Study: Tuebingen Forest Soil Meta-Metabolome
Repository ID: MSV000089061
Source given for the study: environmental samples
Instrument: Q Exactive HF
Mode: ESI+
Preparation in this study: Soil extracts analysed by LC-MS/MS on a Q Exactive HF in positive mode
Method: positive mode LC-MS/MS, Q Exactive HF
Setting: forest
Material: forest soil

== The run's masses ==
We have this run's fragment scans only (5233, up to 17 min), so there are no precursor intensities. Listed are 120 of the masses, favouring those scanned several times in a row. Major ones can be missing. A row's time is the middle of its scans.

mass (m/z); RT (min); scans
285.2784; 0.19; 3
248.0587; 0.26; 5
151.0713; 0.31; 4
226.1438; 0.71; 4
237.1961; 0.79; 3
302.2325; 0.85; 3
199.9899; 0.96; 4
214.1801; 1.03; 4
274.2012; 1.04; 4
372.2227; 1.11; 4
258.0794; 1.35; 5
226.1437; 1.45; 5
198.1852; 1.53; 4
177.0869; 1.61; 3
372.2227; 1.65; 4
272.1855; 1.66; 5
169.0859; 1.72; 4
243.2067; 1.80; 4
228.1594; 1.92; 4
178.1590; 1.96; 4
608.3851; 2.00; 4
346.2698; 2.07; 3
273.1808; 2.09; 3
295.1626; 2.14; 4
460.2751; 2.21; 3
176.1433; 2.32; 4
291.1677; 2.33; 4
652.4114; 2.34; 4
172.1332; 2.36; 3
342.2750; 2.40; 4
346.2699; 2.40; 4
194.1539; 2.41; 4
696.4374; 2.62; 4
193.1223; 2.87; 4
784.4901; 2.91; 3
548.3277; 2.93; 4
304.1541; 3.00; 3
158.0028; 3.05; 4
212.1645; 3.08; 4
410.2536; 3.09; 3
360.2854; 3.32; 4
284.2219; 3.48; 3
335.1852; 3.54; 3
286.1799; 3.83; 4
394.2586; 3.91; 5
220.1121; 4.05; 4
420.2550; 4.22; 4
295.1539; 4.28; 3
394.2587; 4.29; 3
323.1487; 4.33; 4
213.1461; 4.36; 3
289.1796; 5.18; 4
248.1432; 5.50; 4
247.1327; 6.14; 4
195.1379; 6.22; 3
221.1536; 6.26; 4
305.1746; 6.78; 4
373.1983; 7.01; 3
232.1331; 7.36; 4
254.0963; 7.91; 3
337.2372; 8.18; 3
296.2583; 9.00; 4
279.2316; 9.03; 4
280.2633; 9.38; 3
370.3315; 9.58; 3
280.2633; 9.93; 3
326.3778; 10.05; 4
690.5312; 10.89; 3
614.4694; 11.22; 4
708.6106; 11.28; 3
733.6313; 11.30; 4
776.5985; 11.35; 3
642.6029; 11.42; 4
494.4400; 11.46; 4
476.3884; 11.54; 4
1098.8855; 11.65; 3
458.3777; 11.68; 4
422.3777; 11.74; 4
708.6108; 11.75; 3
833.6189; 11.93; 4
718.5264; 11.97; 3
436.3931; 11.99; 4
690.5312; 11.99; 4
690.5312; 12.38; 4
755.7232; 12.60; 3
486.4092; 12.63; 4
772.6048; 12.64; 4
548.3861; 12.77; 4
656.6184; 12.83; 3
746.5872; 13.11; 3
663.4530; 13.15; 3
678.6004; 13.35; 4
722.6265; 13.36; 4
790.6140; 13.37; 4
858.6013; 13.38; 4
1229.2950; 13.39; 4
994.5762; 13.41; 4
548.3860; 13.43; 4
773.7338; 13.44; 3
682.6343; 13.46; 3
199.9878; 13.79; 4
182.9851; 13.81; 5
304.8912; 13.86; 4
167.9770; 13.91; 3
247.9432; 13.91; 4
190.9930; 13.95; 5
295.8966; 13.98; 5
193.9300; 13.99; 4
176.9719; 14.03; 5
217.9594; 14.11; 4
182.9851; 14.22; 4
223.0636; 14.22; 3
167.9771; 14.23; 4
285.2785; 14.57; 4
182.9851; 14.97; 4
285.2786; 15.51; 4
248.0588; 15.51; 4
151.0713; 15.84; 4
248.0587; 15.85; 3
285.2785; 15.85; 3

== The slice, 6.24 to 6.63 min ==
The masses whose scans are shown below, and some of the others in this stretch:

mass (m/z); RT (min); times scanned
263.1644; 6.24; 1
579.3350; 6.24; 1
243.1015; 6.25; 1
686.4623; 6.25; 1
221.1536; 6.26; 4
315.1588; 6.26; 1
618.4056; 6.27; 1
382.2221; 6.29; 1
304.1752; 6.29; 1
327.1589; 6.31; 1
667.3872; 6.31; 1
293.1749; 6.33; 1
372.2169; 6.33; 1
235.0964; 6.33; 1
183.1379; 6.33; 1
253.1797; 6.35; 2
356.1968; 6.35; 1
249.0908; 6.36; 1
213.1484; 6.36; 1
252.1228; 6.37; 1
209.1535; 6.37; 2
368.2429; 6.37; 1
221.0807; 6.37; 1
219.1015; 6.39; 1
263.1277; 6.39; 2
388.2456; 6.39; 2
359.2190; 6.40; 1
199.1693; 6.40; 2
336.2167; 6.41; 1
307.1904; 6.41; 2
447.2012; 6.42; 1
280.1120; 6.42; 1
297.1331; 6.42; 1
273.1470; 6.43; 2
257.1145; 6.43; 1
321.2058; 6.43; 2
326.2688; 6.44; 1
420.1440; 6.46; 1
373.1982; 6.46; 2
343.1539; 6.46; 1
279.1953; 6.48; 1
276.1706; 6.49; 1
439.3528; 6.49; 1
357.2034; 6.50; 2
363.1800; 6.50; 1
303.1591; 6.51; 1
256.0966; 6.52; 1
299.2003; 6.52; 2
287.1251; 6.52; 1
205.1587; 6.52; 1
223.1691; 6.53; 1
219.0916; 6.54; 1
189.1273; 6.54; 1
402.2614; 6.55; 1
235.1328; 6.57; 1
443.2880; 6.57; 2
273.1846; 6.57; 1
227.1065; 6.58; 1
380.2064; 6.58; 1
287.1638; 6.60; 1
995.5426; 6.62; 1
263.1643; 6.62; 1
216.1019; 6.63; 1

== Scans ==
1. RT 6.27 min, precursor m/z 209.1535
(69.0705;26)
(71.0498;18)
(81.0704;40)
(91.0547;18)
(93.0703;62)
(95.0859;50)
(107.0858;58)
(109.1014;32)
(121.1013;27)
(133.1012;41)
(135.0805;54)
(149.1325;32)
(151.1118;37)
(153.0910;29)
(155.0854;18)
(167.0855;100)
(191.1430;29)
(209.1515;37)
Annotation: The ion is C13H21O2+.
Assigned peaks:
  69.0705 C5H9+ (C8H12O2 lost)
  71.0498 C4H7O+ (C9H14O lost)
  81.0704 C6H9+ (C7H12O2 lost)
  91.0547 C7H7+ (C6H14O2 lost)
  93.0703 C7H9+ (C6H12O2 lost)
  95.0859 C7H11+ (C6H10O2 lost)
  107.0858 C8H11+ (C5H10O2 lost)
  109.1014 C8H13+ (C5H8O2 lost)
  135.0805 C9H11O+ (C4H10O lost)
  149.1325 C11H17+ (C2H4O2 lost)
  151.1118 C10H15O+ (C3H6O lost)
  153.0910 C9H13O2+ (C4H8 lost)
  191.1430 C13H19O+ (H2O lost)
  209.1515 C13H21O2+ precursor

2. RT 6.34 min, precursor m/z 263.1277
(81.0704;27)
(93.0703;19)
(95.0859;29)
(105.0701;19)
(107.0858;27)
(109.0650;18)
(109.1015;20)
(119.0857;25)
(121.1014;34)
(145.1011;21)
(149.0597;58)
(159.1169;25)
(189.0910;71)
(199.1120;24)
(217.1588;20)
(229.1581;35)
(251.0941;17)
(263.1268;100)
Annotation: C15H19O4+; most likely C15H18O4 as [M+H]+. No structure assigned.
Assigned peaks:
  81.0704 C6H9+ (C9H10O4 lost)
  93.0703 C7H9+ (C8H10O4 lost)
  95.0859 C7H11+ (C8H8O4 lost)
  105.0701 C8H9+ (C7H10O4 lost)
  107.0858 C8H11+ (C7H8O4 lost)
  109.0650 C7H9O+ (C8H10O3 lost)
  109.1015 C8H13+ (C7H6O4 lost)
  119.0857 C9H11+ (C6H8O4 lost)
  149.0597 C9H9O2+ (C6H10O2 lost)
  189.0910 C12H13O2+ (C3H6O2 lost)
  199.1120 C14H15O+ (CH2O2 + H2O lost)
  263.1268 C15H19O4+ precursor

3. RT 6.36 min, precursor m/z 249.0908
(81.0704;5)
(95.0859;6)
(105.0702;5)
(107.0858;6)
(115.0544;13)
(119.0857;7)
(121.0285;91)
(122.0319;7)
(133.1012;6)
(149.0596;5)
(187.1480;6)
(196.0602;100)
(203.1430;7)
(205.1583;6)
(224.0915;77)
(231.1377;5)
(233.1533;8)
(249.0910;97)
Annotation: Best ion formula, uncertain: C17H13O2+. The call may need more than this one scan.

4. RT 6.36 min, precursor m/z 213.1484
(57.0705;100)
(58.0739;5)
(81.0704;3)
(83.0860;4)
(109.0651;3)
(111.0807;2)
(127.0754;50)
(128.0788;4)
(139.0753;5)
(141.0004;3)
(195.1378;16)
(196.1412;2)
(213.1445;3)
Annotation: C12H21O3+; most likely C12H20O3 as [M+H]+. No structure assigned.
Assigned peaks:
  57.0705 C4H9+ (C8H12O3 lost)
  83.0860 C6H11+ (C6H10O3 lost)
  127.0754 C7H11O2+ (C5H10O lost)
  139.0753 C8H11O2+ (C4H10O lost)
  195.1378 C12H19O2+ (H2O lost)

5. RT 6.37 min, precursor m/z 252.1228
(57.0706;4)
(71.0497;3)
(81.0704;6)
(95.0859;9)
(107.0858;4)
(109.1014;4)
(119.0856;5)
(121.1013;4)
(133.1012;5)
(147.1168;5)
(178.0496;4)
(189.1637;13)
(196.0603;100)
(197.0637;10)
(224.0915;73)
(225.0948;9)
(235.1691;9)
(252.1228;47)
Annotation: [M+H]+ of C13H17NO4; best candidate, uncertain: CCOC(=O)c1cc(C(=O)OCC)c(C)nc1C.
Assigned peaks:
  57.0706 C4H9+ (C9H9NO4 lost)
  81.0704 C6H9+ (C7H9NO4 lost)
  95.0859 C7H11+ (C6H7NO4 lost)
  107.0858 C8H11+ (C5H7NO4 lost)
  109.1014 C8H13+ (C5H5NO4 lost)
  119.0856 C9H11+ (C4H7NO4 lost)
  178.0496 C9H8NO3+ (C4H10O lost)
  196.0603 C9H10NO4+ (C4H8 lost)
  224.0915 C11H14NO4+ (C2H4 lost)
  252.1228 C13H18NO4+ precursor
Structure candidates for C13H17NO4 [M+H]+, most likely first:
  CCOC(=O)c1cc(C(=O)OCC)c(C)nc1C, p=68%
  diethyl 2-ethylpyridine-3,5-dicarboxylate, CCOC(=O)c1cnc(CC)c(C(=O)OCC)c1, p=8%
  something else, p=24%

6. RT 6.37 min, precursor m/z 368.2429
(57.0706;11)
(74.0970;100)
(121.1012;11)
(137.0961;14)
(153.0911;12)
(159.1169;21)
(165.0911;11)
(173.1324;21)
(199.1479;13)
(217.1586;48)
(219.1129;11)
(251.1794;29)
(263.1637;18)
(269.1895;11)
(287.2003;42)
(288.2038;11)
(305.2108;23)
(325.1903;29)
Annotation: The ion is C20H34NO5+. This scan alone may not settle the call.
Assigned peaks:
  57.0706 C4H9+
  137.0961 C9H13O+
  153.0911 C9H13O2+
  165.0911 C10H13O2+
  173.1324 C13H17+ (C7H17NO5 lost)
  199.1479 C15H19+
  217.1586 C15H21O+ (C5H13NO4 lost)
  251.1794 C19H23+
  263.1637 C16H23O3+ (C4H11NO2 lost)
  269.1895 C19H25O+
  287.2003 C19H27O2+
  305.2108 C19H29O3+ (CH5NO2 lost)

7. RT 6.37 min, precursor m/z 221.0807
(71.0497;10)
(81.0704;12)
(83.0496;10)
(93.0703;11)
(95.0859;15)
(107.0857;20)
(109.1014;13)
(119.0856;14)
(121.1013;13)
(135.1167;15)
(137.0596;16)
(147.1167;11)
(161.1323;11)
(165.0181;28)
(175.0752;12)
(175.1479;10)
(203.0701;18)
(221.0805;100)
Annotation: The ion is C12H13O4+.
Assigned peaks:
  71.0497 C4H7O+ (C8H6O3 lost)
  81.0704 C6H9+ (C6H4O4 lost)
  83.0496 C5H7O+ (C7H6O3 lost)
  93.0703 C7H9+ (C5H4O4 lost)
  107.0857 C8H11+ (C4H2O4 lost)
  119.0856 C9H11+ (C3H2O4 lost)
  137.0596 C8H9O2+ (C4H4O2 lost)
  165.0181 C8H5O4+ (C4H8 lost)
  175.0752 C11H11O2+ (CH2O2 lost)
  203.0701 C12H11O3+ (H2O lost)
  221.0805 C12H13O4+ precursor

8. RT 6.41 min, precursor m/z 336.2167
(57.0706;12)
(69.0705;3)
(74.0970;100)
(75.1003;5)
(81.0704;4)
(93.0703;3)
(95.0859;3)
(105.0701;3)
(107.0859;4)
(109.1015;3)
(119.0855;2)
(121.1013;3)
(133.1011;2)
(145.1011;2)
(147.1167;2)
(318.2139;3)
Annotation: The ion is C19H30NO4+.
Assigned peaks:
  57.0706 C4H9+
  81.0704 C6H9+

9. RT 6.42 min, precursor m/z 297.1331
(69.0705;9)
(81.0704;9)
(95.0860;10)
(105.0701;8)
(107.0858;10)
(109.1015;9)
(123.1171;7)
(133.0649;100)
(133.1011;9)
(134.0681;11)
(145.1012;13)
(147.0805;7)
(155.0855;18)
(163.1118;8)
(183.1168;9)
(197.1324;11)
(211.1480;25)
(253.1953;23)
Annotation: C15H21O6+; most likely C15H20O6 as [M+H]+. No structure assigned.
Assigned peaks:
  69.0705 C5H9+
  81.0704 C6H9+
  95.0860 C7H11+
  105.0701 C8H9+ (C7H12O6 lost)
  107.0858 C8H11+ (C7H10O6 lost)
  109.1015 C8H13+ (C7H8O6 lost)
  123.1171 C9H15+ (C6H6O6 lost)
  133.0649 C9H9O+ (C6H12O5 lost)
  147.0805 C10H11O+ (C5H10O5 lost)
  155.0855 C12H11+
  163.1118 C11H15O+ (C4H6O5 lost)
  183.1168 C14H15+

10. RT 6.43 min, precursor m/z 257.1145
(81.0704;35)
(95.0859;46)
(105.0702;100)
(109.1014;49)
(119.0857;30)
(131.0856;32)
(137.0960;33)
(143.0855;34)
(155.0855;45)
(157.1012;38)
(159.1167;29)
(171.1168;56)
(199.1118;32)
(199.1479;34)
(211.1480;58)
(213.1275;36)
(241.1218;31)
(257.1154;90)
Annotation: Low-mass fragments fit 171.1168 C13H15+, 157.1012 C12H13+, 143.0855 C11H11+, 137.0960 C9H13O+, 119.0857 C9H11+, 109.1014 C8H13+, 105.0702 C8H9+, 95.0859 C7H11+, 81.0704 C6H9+.

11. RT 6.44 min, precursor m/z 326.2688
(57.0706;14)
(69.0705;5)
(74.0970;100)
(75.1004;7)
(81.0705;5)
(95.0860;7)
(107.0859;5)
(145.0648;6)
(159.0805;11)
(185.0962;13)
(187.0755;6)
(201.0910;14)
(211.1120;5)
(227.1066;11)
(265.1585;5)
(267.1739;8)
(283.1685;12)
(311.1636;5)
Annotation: The ion is C19H36NO3+.
Assigned peaks:
  57.0706 C4H9+
  69.0705 C5H9+
  74.0970 C4H12N+
  81.0705 C6H9+
  95.0860 C7H11+
  107.0859 C8H11+
  145.0648 C10H9O+
  159.0805 C11H11O+

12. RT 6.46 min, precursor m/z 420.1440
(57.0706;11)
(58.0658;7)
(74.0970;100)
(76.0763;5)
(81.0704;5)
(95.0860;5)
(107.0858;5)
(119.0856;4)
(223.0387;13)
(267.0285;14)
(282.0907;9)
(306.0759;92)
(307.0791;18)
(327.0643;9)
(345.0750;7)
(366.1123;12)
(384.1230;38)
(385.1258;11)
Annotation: Best ion formula, uncertain: C24H22NO6+.
Assigned peaks:
  57.0706 C4H9+
  58.0658 C3H8N+
  74.0970 C4H12N+
  76.0763 C3H10NO+
  81.0704 C6H9+
  95.0860 C7H11+
  107.0858 C8H11+
  119.0856 C9H11+
  306.0759 C18H12NO4+ (C6H10O2 lost)
  366.1123 C24H16NO3+ (3 H2O lost)
  384.1230 C24H18NO4+ (2 H2O lost)
Structure candidates for C24H21NO6 [M+H]+, most likely first:
  Jadomycin, CCC(C)C1C(=O)OC2c3cc(C)cc(O)c3C3=C(C(=O)c4c(O)cccc4C3=O)N21, p=20%
  something else, p=80%

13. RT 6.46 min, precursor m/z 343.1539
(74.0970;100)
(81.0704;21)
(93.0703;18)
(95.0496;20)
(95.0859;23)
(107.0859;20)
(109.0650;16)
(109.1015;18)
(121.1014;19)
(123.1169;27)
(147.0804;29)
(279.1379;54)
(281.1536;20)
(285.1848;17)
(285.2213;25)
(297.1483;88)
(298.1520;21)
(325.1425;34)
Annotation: C20H23O5+; most likely C20H22O5 as [M+H]+. No structure assigned.
Assigned peaks:
  81.0704 C6H9+
  93.0703 C7H9+
  95.0496 C6H7O+
  95.0859 C7H11+
  107.0859 C8H11+
  109.0650 C7H9O+
  109.1015 C8H13+
  123.1169 C9H15+
  147.0804 C10H11O+ (C10H12O4 lost)
  279.1379 C19H19O2+ (CH2O2 + H2O lost)
  281.1536 C19H21O2+ (CH2O3 lost)
  297.1483 C19H21O3+ (CH2O2 lost)

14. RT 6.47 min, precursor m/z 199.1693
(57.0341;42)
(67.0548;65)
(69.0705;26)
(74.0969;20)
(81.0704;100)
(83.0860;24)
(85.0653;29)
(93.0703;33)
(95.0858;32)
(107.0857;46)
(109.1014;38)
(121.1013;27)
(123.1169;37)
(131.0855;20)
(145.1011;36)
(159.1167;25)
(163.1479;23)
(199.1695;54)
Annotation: C12H23O2+; most likely C12H22O2 as [M+H]+. No structure assigned.
Assigned peaks:
  57.0341 C3H5O+ (C9H18O lost)
  67.0548 C5H7+ (C7H16O2 lost)
  69.0705 C5H9+ (C7H14O2 lost)
  81.0704 C6H9+ (C6H14O2 lost)
  83.0860 C6H11+ (C6H12O2 lost)
  85.0653 C5H9O+ (C7H14O lost)
  93.0703 C7H9+
  95.0858 C7H11+ (C5H12O2 lost)
  107.0857 C8H11+
  109.1014 C8H13+ (C4H10O2 lost)
  123.1169 C9H15+ (C3H8O2 lost)
  163.1479 C12H19+ (2 H2O lost)
  199.1695 C12H23O2+ precursor

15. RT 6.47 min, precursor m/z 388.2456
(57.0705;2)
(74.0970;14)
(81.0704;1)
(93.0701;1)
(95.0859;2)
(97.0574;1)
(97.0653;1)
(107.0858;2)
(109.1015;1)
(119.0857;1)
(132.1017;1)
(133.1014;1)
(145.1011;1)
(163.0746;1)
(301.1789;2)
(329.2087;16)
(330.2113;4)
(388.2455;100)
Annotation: C21H35NNaO4+; most likely C21H35NO4 as [M+Na]+. No structure assigned.
Assigned peaks:
  57.0705 C4H9+
  74.0970 C4H12N+
  81.0704 C6H9+
  93.0701 C7H9+
  95.0859 C7H11+
  97.0653 C6H9O+
  107.0858 C8H11+
  109.1015 C8H13+
  119.0857 C9H11+
  132.1017 C6H14NO2+
  163.0746 C10H11O2+
  329.2087 C19H30NaO3+ (C2H5NO lost)
  388.2455 C21H35NNaO4+ precursor

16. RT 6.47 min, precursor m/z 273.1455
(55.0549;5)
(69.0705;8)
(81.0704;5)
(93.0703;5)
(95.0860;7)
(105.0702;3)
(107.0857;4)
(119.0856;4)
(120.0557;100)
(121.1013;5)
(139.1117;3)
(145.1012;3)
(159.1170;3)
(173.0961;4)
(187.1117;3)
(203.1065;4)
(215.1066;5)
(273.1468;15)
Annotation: Best ion formula, uncertain: C15H22NaO3+. Another ion of the same compound would help confirm this.
Assigned peaks:
  55.0549 C4H7+
  69.0705 C5H9+
  81.0704 C6H9+ (C9H13NaO3 lost)
  93.0703 C7H9+ (C8H13NaO3 lost)
  95.0860 C7H11+ (C8H11NaO3 lost)
  173.0961 C12H13O+
  273.1468 C15H22NaO3+ precursor

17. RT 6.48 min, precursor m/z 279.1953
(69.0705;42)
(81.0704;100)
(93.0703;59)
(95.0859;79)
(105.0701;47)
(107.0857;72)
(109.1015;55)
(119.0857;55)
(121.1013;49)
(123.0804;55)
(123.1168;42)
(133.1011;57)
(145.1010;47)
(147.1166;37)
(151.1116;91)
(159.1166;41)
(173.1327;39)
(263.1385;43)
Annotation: Ranked ion formulas (unconfirmed): C17H27O3+, score 0.88. If C17H27O3+: peaks explained: 173.1327 C13H17+, 151.1116 C10H15O+, 123.1168 C9H15+, 123.0804 C8H11O+, 119.0857 C9H11+, 109.1015 C8H13+, 107.0857 C8H11+, 105.0701 C8H9+, 95.0859 C7H11+, 93.0703 C7H9+, 81.0704 C6H9+, 69.0705 C5H9+.

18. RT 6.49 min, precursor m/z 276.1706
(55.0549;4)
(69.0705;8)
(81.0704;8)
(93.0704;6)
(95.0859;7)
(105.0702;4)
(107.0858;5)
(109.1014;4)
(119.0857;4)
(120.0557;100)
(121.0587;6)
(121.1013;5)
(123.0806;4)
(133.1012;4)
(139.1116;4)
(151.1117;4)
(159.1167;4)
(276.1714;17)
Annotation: Best ion formula, uncertain: C15H22N3O2+.
Assigned peaks:
  69.0705 C5H9+
  81.0704 C6H9+ (C9H13N3O2 lost)
  93.0704 C7H9+ (C8H13N3O2 lost)
  95.0859 C7H11+ (C8H11N3O2 lost)
  107.0858 C8H11+ (C7H11N3O2 lost)
  119.0857 C9H11+ (C6H11N3O2 lost)
  120.0557 C6H6N3+ (C9H16O2 lost)
  123.0806 C8H11O+ (C7H11N3O lost)
  276.1714 C15H22N3O2+ precursor

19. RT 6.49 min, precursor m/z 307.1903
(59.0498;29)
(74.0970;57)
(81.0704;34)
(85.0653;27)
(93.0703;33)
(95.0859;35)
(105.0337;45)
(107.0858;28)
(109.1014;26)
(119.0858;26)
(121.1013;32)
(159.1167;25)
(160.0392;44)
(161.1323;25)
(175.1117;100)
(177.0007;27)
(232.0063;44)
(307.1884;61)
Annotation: Neutral losses: C6H10O4 to 161.1323. Low-mass fragments fit 161.1323 C12H17+, 119.0858 C9H11+, 109.1014 C8H13+, 107.0858 C8H11+, 95.0859 C7H11+, 93.0703 C7H9+, 85.0653 C5H9O+, 81.0704 C6H9+, 74.0970 C4H12N+.

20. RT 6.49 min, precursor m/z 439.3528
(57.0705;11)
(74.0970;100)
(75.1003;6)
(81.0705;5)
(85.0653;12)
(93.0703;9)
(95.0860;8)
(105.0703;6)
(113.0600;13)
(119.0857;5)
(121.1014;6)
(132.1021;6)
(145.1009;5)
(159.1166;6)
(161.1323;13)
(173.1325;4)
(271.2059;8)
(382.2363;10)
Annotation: Best ion formula, uncertain: C25H47N2O4+.
Assigned peaks:
  57.0705 C4H9+
  74.0970 C4H12N+
  81.0705 C6H9+
  85.0653 C5H9O+
  93.0703 C7H9+
  95.0860 C7H11+
  105.0703 C8H9+
  113.0600 C6H9O2+
  119.0857 C9H11+
  132.1021 C6H14NO2+
  161.1323 C12H17+
  173.1325 C13H17+

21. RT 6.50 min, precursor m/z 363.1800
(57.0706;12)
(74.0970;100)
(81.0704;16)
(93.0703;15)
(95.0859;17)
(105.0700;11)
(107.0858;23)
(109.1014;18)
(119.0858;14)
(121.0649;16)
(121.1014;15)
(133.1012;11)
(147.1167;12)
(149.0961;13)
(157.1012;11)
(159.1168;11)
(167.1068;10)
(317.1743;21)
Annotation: The ion is C20H27O6+.
Assigned peaks:
  57.0706 C4H9+
  81.0704 C6H9+
  93.0703 C7H9+
  95.0859 C7H11+
  105.0700 C8H9+
  107.0858 C8H11+
  109.1014 C8H13+
  119.0858 C9H11+
  121.0649 C8H9O+
  149.0961 C10H13O+
  157.1012 C12H13+
  167.1068 C10H15O2+ (C10H12O4 lost)
  317.1743 C19H25O4+ (CH2O2 lost)

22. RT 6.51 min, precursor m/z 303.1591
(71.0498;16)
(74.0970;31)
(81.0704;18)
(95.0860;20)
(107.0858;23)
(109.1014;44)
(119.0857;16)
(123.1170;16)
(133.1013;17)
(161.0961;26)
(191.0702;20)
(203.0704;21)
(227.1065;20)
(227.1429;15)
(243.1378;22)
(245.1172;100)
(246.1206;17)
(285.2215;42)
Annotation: The ion is C18H23O4+.
Assigned peaks:
  71.0498 C4H7O+
  81.0704 C6H9+
  95.0860 C7H11+
  107.0858 C8H11+ (C10H12O4 lost)
  109.1014 C8H13+ (C10H10O4 lost)
  119.0857 C9H11+ (C9H12O4 lost)
  123.1170 C9H15+ (C9H8O4 lost)
  161.0961 C11H13O+ (C7H10O3 lost)
  191.0702 C11H11O3+ (C7H12O lost)
  203.0704 C12H11O3+ (C6H12O lost)
  227.1065 C15H15O2+ (C3H8O2 lost)
  227.1429 C16H19O+ (C2H4O3 lost)
  243.1378 C16H19O2+ (C2H4O2 lost)
  245.1172 C15H17O3+ (C3H6O lost)

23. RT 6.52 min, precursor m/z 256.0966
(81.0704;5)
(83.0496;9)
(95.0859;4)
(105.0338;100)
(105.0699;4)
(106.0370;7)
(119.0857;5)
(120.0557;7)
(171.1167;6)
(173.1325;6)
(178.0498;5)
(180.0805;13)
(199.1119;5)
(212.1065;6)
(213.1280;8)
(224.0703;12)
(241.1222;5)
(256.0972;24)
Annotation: C15H14NO3+; most likely C15H13NO3 as [M+H]+. No structure assigned.
Assigned peaks:
  81.0704 C6H9+ (C9H5NO3 lost)
  83.0496 C5H7O+ (C10H7NO2 lost)
  105.0338 C7H5O+ (C8H9NO2 lost)
  105.0699 C8H9+ (C7H5NO3 lost)
  119.0857 C9H11+ (C6H3NO3 lost)
  178.0498 C9H8NO3+ (C6H6 lost)
  180.0805 C13H10N+ (C2H4O3 lost)
  212.1065 C14H14NO+ (CO2 lost)
  224.0703 C14H10NO2+ (CH4O lost)
  256.0972 C15H14NO3+ precursor
Structure candidates for C15H13NO3 [M+H]+, most likely first:
  ketorolac, O=C(c1ccccc1)c1ccc2n1CCC2C(=O)O, p=25%
  something else, p=75%

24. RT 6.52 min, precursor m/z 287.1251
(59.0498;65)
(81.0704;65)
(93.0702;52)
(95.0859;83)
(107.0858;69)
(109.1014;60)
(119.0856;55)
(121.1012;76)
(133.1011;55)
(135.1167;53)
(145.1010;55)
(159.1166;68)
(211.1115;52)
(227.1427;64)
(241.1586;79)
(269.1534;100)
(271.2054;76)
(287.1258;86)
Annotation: Best ion formula, uncertain: C15H20NaO4+.
Assigned peaks:
  59.0498 C3H7O+
  81.0704 C6H9+
  93.0702 C7H9+ (C8H11NaO4 lost)
  95.0859 C7H11+ (C8H9NaO4 lost)
  107.0858 C8H11+ (C7H9NaO4 lost)
  109.1014 C8H13+ (C7H7NaO4 lost)
  119.0856 C9H11+ (C6H9NaO4 lost)
  135.1167 C10H15+ (C5H5NaO4 lost)
  211.1115 C15H15O+
  287.1258 C15H20NaO4+ precursor

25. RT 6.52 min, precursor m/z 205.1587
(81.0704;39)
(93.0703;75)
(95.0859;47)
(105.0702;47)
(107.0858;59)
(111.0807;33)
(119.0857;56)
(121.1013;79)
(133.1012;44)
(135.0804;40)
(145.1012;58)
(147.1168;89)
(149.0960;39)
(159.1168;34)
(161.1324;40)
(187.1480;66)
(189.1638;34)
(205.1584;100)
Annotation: The ion is C14H21O+.
Assigned peaks:
  81.0704 C6H9+ (C8H12O lost)
  93.0703 C7H9+ (C7H12O lost)
  95.0859 C7H11+ (C7H10O lost)
  105.0702 C8H9+ (C6H12O lost)
  107.0858 C8H11+ (C6H10O lost)
  111.0807 C7H11O+ (C7H10 lost)
  119.0857 C9H11+ (C5H10O lost)
  135.0804 C9H11O+ (C5H10 lost)
  149.0960 C10H13O+ (C4H8 lost)
  161.1324 C12H17+ (C2H4O lost)
  187.1480 C14H19+ (H2O lost)
  205.1584 C14H21O+ precursor

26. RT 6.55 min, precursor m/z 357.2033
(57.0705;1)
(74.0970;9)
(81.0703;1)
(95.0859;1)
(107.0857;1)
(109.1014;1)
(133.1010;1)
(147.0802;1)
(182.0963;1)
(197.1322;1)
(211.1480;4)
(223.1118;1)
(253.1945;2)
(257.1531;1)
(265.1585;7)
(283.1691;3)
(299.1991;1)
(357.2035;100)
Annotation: Best ion formula, uncertain: C20H30NaO4+.
Assigned peaks:
  57.0705 C4H9+
  81.0703 C6H9+
  95.0859 C7H11+
  107.0857 C8H11+
  109.1014 C8H13+
  147.0802 C10H11O+
  197.1322 C15H17+
  211.1480 C16H19+
  253.1945 C19H25+
  257.1531 C17H21O2+
  265.1585 C19H21O+
  283.1691 C19H23O2+
  299.1991 C18H28NaO2+ (C2H2O2 lost)
  357.2035 C20H30NaO4+ precursor

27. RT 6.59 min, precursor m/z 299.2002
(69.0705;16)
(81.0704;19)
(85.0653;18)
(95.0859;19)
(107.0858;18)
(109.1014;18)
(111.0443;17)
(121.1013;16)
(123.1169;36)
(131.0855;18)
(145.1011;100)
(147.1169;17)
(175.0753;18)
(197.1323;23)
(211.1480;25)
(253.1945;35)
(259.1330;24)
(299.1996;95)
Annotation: The ion is C20H27O2+.
Assigned peaks:
  69.0705 C5H9+
  81.0704 C6H9+
  85.0653 C5H9O+
  95.0859 C7H11+
  107.0858 C8H11+ (C12H16O2 lost)
  109.1014 C8H13+ (C12H14O2 lost)
  111.0443 C6H7O2+ (C14H20 lost)
  123.1169 C9H15+ (C11H12O2 lost)
  175.0753 C11H11O2+ (C9H16 lost)
  197.1323 C15H17+ (C5H10O2 lost)
  211.1480 C16H19+ (C4H8O2 lost)
  253.1945 C19H25+ (CH2O2 lost)
  299.1996 C20H27O2+ precursor

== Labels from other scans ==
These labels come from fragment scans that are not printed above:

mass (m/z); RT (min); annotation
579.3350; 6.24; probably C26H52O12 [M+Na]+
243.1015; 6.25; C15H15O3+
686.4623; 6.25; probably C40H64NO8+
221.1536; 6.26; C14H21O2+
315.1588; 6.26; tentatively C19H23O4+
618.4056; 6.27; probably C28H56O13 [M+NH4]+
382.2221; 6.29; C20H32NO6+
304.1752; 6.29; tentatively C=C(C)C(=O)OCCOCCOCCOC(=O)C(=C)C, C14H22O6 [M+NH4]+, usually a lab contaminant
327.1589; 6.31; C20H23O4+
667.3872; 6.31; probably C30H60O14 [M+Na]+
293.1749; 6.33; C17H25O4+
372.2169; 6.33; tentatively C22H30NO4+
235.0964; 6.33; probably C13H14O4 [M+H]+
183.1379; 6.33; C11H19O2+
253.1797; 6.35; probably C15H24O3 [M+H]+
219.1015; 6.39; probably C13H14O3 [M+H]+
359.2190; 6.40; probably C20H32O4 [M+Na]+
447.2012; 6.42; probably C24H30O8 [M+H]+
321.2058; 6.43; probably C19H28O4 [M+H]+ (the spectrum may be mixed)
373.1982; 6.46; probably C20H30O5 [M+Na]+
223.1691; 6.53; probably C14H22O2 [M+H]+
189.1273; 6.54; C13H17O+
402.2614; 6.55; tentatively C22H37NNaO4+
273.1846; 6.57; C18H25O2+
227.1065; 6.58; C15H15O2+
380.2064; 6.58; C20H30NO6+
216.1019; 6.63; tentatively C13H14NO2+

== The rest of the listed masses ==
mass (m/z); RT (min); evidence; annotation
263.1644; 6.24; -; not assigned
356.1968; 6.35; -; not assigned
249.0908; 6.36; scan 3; tentatively C17H13O2+
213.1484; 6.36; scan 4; probably C12H20O3 [M+H]+
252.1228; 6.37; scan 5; tentatively CCOC(=O)c1cc(C(=O)OCC)c(C)nc1C, C13H17NO4 [M+H]+
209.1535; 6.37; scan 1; C13H21O2+
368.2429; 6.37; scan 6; probably C20H34NO5+
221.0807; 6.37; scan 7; C12H13O4+
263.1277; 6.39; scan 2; probably C15H18O4 [M+H]+
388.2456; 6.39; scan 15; probably C21H35NO4 [M+Na]+
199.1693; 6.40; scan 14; probably C12H22O2 [M+H]+
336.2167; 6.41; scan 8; C19H30NO4+
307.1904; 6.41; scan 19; not assigned
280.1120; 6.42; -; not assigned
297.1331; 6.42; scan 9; probably C15H20O6 [M+H]+
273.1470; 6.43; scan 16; tentatively C15H22NaO3+
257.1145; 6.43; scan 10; not assigned
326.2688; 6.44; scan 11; C19H36NO3+
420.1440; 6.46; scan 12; tentatively C24H22NO6+
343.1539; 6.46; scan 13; probably C20H22O5 [M+H]+
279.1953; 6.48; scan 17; not assigned
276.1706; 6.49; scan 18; tentatively C15H22N3O2+
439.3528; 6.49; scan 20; tentatively C25H47N2O4+
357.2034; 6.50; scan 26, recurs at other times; tentatively C20H30NaO4+ (perhaps background, or a peak's tail)
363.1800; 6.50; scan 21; C20H27O6+
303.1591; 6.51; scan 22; C18H23O4+
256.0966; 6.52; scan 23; probably C15H13NO3 [M+H]+
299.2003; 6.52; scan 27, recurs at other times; C20H27O2+ (perhaps background, or a peak's tail)
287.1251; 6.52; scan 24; tentatively C15H20NaO4+
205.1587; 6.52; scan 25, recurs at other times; C14H21O+ (perhaps background, or a peak's tail)
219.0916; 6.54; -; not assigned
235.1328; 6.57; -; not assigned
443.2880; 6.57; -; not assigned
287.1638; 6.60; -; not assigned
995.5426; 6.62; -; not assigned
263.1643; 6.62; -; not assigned